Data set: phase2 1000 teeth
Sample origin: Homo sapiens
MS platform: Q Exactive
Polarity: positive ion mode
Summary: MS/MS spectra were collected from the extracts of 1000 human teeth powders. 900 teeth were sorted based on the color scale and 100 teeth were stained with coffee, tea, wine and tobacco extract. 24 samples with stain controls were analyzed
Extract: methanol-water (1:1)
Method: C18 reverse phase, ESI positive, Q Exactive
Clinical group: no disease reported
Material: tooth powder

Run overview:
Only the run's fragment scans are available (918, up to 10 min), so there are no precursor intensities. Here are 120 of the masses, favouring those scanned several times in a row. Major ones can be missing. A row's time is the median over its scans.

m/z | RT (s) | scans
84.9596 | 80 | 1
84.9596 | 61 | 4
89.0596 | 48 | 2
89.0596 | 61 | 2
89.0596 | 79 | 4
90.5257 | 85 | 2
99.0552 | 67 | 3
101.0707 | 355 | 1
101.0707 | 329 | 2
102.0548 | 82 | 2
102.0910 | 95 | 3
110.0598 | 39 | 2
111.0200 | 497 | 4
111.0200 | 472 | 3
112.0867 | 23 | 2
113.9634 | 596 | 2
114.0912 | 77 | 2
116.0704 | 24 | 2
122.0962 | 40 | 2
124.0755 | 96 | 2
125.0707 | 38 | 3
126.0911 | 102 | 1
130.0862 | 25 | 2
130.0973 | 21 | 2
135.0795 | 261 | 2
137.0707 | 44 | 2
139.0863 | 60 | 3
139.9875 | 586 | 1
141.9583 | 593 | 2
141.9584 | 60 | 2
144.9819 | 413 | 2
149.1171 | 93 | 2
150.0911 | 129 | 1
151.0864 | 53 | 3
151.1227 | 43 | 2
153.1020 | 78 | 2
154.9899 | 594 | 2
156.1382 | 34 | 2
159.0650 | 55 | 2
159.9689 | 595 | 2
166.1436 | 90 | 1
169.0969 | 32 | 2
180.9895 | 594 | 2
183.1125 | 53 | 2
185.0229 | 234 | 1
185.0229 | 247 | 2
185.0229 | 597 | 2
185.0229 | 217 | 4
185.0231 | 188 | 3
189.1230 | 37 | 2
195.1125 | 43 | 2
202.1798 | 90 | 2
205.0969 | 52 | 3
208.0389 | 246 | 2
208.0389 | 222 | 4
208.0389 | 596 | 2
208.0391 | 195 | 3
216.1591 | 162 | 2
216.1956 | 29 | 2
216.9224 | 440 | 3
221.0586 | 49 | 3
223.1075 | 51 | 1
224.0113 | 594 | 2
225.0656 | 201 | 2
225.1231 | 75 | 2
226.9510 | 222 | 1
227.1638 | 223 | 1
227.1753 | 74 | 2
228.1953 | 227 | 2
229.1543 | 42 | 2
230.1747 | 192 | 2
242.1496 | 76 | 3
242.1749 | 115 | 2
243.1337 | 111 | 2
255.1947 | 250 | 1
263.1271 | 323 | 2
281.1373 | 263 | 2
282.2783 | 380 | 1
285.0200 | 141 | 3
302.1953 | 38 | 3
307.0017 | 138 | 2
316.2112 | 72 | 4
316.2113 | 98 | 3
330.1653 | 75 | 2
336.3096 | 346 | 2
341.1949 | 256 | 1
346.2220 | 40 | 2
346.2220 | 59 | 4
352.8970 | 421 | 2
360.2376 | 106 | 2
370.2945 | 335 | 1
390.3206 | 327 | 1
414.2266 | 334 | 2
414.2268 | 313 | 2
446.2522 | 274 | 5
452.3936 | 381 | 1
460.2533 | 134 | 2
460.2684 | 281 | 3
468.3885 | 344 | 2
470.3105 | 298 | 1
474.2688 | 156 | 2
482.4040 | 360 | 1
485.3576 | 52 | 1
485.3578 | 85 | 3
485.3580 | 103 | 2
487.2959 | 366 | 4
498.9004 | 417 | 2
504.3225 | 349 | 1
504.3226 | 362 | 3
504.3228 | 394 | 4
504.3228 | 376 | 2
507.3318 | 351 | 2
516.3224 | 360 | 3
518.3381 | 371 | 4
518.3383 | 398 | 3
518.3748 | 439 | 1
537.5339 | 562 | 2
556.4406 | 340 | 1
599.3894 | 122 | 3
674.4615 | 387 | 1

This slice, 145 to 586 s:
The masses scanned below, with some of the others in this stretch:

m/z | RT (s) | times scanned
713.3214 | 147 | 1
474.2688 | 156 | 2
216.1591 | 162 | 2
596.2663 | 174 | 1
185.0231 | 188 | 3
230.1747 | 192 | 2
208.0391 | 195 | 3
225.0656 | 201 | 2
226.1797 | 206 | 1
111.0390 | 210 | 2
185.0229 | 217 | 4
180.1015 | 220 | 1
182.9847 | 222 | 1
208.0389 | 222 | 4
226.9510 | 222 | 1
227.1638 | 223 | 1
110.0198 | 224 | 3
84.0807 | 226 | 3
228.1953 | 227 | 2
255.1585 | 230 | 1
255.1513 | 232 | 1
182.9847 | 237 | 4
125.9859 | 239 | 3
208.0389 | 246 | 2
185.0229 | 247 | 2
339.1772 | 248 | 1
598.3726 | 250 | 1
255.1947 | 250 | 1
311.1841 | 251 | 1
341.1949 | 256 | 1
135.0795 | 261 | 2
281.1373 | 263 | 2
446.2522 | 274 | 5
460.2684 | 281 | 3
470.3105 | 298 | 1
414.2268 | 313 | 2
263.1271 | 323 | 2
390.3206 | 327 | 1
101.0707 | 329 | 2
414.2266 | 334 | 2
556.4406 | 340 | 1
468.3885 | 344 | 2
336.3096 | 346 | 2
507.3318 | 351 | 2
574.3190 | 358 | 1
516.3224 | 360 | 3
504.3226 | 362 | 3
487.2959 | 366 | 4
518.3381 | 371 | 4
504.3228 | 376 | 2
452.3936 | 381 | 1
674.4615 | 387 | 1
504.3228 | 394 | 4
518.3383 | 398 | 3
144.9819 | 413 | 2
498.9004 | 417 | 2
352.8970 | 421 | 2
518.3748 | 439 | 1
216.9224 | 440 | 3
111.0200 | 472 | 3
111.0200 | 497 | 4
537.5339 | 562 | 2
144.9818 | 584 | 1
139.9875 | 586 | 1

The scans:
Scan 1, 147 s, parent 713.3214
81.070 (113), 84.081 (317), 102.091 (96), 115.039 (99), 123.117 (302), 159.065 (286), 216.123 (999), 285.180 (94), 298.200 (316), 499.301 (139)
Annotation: By mass alone: 123.117 C9H15+, 115.039 C5H7O3+, 102.091 C5H12NO+, 84.081 C5H10N+, 81.070 C6H9+. No confident formula. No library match.

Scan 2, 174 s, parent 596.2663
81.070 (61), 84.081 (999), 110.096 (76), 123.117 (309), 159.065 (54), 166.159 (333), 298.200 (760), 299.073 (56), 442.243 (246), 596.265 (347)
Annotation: Ion formula probably C27H43NNaO12+. Another ion of the same compound would help confirm this.
Assigned peaks:
m/z 81.070 C6H9+
m/z 84.081 C5H10N+
m/z 110.096 C7H12N+
m/z 123.117 C9H15+
m/z 159.065 C7H11O4+
m/z 166.159 C11H20N+
m/z 298.200 C16H28NO4+
m/z 299.073 C11H16NaO8+
m/z 442.243 C22H36NO8+ loss of C5H7NaO4
m/z 596.265 precursor

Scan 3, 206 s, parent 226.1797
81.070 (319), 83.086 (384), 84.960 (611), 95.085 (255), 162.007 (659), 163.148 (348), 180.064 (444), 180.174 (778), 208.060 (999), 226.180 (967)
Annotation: Composition C13H24NO2+; not identified further. This scan alone may not settle the call.

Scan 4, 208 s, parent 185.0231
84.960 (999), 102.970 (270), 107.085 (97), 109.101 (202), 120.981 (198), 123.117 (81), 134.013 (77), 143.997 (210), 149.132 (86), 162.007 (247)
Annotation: Probably not a sample metabolite as such: calcium adduct ion, CaC5H9N2O3+. This scan alone may not settle the call.

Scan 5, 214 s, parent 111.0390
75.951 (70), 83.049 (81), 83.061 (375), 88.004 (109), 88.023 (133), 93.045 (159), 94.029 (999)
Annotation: No confident formula. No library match.

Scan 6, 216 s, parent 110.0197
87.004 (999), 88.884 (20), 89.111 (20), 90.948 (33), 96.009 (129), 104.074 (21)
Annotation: Likely inorganic or metal-containing ion.

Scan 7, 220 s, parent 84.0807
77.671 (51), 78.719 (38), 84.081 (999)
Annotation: Ion formula probably C5H10N+. This scan alone may not settle the call.

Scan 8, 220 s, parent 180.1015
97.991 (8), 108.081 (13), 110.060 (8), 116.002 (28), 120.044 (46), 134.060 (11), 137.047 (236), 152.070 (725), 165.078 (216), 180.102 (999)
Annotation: Tentatively ethyl 4-(methylamino)benzoate, CCOC(=O)c1ccc(NC)cc1 (C10H13NO2, [M+H]+). Class: Benzene and substituted derivatives.
Assigned peaks:
m/z 120.044 C7H6NO+ loss of C3H8O
m/z 137.047 C7H7NO2+•
m/z 152.070 C8H10NO2+ loss of C2H4
m/z 165.078 C9H11NO2+•
m/z 180.102 precursor
Candidates for C10H13NO2 [M+H]+, with the chance of each:
ethyl 4-(methylamino)benzoate, CCOC(=O)c1ccc(NC)cc1, p=54%
none of these, p=46%

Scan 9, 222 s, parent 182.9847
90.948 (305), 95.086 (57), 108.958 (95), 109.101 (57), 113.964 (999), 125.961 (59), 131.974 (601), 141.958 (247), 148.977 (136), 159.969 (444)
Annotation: Likely inorganic or metal-containing ion.

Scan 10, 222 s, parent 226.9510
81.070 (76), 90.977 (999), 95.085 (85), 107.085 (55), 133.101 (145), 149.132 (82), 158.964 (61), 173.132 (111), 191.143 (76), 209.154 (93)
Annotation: Likely salt cluster ion.

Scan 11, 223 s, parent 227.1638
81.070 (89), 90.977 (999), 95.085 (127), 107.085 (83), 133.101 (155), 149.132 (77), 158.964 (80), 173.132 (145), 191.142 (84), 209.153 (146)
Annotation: C13H23O3+; most likely C13H22O3 as [M+H]+. No structure assigned. Some main peaks are unassigned, so the spectrum may be mixed.

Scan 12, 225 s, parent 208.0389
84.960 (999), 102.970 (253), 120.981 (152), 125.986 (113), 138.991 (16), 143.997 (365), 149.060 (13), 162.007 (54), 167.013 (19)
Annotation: Probably not a sample metabolite as such: calcium adduct ion, CaC7H10N3O2+.

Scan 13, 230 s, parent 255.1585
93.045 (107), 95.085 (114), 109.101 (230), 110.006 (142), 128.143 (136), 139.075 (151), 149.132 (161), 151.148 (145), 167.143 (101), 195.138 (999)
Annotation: Precursor loses C2H4O2 to 195.138, C6H10O4 to 109.101. By mass alone: 167.143 C11H19O+, 151.148 C11H19+, 149.132 C11H17+, 109.101 C8H13+, 95.085 C7H11+, 93.045 C5H5N2+. No confident formula. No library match.

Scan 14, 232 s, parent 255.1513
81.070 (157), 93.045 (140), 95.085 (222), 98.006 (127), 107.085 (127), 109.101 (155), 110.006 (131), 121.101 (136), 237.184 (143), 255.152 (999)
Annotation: By mass alone: 121.101 C9H13+, 109.101 C8H13+, 107.085 C8H11+, 95.085 C7H11+, 93.045 C5H5N2+, 81.070 C6H9+. Formula candidates: C13H23N2OS+ 0.25. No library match.

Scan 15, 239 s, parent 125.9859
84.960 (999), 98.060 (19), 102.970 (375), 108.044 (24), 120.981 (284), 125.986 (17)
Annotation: Probably not a sample metabolite as such: calcium adduct ion, CaC3H4NO2+.

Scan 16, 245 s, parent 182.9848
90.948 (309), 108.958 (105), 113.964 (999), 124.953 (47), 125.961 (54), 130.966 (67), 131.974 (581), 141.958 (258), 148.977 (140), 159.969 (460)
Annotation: Probably not a sample metabolite as such: iron adduct ion, FeC5H7N2O2+.

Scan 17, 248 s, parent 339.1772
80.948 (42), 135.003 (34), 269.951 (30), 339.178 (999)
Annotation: Ion formula probably C16H28NaO6+. Another ion of the same compound would help confirm this.

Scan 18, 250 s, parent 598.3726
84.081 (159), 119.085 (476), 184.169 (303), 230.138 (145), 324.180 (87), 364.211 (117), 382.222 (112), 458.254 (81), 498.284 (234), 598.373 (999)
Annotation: Formula candidates: C35H52NO7+ 0.78. Assuming C35H52NO7+: fragment formulas: 498.284 C29H40NO6+, 458.254 C26H36NO6+, 382.222 C20H32NO6+, 364.211 C20H30NO5+, 324.180 C17H26NO5+, 230.138 C11H20NO4+, 184.169 C11H22NO+, 119.085 C9H11+. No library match.

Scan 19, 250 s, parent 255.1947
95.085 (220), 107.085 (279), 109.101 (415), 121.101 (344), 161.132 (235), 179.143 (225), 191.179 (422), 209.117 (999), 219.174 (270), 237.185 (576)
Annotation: Composition C15H27O3+; not identified further.
Assigned peaks:
m/z 95.085 C7H11+ loss of C8H16O3
m/z 107.085 C8H11+ loss of C7H16O3
m/z 109.101 C8H13+ loss of C7H14O3
m/z 121.101 C9H13+ loss of C6H14O3
m/z 161.132 C12H17+
m/z 179.143 C12H19O+ loss of C3H8O2
m/z 191.179 C14H23+ loss of CH2O2 + H2O
m/z 219.174 C15H23O+ loss of 2 H2O
m/z 237.185 C15H25O2+ loss of H2O

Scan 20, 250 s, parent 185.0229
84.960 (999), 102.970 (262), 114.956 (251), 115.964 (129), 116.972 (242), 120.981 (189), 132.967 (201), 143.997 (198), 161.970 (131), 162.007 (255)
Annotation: Likely inorganic or metal-containing ion.

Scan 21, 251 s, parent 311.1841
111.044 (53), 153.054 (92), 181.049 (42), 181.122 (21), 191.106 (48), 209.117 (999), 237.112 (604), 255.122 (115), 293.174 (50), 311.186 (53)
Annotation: C17H27O5+; most likely C17H26O5 as [M+H]+. No structure assigned.
Assigned peaks:
m/z 111.044 C6H7O2+
m/z 153.054 C8H9O3+ loss of C9H18O2
m/z 181.049 C9H9O4+ loss of C8H18O
m/z 191.106 C12H15O2+ loss of C5H12O3
m/z 209.117 C12H17O3+ loss of C5H10O2
m/z 237.112 C13H17O4+ loss of C4H10O
m/z 255.122 C13H19O5+ loss of C4H8
m/z 293.174 C17H25O4+ loss of H2O
m/z 311.186 precursor

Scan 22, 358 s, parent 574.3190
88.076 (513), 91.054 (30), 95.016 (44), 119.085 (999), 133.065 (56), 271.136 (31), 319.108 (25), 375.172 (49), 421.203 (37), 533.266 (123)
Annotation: Formula candidates: C32H48NO6S+ 0.80. Assuming C32H48NO6S+: fragments: 133.065 C9H9O+, 119.085 C9H11+, 95.016 C2H7O2S+, 88.076 C4H10NO+. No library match.

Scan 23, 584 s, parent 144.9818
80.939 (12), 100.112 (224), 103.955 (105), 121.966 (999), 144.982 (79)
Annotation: Probably not a sample metabolite as such: iron adduct ion, FeC3H7NO2+. This scan alone may not settle the call.

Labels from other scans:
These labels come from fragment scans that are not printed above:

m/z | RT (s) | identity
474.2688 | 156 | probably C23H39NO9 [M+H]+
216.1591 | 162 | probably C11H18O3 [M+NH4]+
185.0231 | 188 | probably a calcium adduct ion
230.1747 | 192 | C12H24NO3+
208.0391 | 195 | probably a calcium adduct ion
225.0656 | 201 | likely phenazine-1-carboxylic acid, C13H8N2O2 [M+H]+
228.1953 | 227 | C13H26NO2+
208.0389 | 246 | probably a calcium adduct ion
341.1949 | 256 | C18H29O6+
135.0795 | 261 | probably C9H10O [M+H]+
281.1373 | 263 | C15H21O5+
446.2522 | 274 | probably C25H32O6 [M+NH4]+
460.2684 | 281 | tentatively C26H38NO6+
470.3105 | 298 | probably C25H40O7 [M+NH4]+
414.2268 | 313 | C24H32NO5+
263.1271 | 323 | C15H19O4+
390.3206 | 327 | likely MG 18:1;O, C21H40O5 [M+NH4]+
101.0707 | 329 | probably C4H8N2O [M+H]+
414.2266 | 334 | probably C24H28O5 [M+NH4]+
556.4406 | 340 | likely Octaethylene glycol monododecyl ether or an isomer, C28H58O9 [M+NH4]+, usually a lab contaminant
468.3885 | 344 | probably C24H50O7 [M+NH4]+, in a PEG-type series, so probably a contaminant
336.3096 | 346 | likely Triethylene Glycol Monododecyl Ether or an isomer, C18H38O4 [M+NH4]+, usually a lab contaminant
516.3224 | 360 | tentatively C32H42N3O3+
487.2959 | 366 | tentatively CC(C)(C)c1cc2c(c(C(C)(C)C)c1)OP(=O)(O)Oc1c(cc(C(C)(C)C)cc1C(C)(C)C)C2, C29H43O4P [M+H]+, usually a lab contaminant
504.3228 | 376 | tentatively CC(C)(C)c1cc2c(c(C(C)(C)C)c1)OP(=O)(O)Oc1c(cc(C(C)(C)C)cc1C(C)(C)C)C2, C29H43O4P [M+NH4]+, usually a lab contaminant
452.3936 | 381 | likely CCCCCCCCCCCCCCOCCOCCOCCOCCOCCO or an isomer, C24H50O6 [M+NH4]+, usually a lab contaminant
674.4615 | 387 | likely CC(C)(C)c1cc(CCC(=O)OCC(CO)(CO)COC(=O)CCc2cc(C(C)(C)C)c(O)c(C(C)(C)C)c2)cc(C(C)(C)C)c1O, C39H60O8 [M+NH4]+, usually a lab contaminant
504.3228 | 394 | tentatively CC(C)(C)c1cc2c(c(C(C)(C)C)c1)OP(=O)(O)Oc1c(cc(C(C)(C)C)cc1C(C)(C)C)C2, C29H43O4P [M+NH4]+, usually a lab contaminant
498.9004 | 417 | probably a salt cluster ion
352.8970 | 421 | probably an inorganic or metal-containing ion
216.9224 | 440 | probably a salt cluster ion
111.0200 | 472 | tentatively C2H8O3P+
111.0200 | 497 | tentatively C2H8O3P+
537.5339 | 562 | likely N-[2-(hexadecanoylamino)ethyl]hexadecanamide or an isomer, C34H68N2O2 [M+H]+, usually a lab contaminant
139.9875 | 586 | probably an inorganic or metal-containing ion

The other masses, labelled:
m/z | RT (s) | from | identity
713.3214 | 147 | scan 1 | no label
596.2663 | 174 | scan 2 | tentatively C27H43NNaO12+
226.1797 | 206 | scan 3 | probably C13H24NO2+
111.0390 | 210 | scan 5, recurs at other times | no label (perhaps background, or a peak's tail)
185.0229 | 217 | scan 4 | probably a calcium adduct ion
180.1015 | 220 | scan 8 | tentatively ethyl 4-(methylamino)benzoate, C10H13NO2 [M+H]+
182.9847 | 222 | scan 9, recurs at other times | probably an inorganic or metal-containing ion (perhaps background, or a peak's tail)
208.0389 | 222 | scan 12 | probably a calcium adduct ion
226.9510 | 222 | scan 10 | probably a salt cluster ion
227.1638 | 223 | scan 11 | probably C13H22O3 [M+H]+ (the spectrum may be mixed)
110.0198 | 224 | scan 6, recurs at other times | probably an inorganic or metal-containing ion (perhaps background, or a peak's tail)
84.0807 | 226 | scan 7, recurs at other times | tentatively C5H10N+ (perhaps background, or a peak's tail)
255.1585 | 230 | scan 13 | no label
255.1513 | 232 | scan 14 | no label
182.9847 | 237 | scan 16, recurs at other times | probably an iron adduct ion (perhaps background, or a peak's tail)
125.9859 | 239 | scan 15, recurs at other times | probably a calcium adduct ion (perhaps background, or a peak's tail)
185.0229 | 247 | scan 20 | probably an inorganic or metal-containing ion
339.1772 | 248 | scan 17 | tentatively C16H28NaO6+
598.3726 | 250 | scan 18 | no label
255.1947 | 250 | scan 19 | C15H27O3+
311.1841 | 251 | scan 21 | probably C17H26O5 [M+H]+
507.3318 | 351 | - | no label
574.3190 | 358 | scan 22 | no label
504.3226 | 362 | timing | probably [M+NH4]+ of the molecule that gives 487.2959 (C29H43O4P), usually a lab contaminant
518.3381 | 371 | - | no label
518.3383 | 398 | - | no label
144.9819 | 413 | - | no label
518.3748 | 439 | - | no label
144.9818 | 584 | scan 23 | probably an iron adduct ion

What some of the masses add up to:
- At 366 s, 2 masses probably come from one molecule, tentatively CC(C)(C)c1cc2c(c(C(C)(C)C)c1)OP(=O)(O)Oc1c(cc(C(C)(C)C)cc1C(C)(C)C)C2 (C29H43O4P), usually a lab contaminant: 487.2959 [M+H]+ and 504.3226 [M+NH4]+.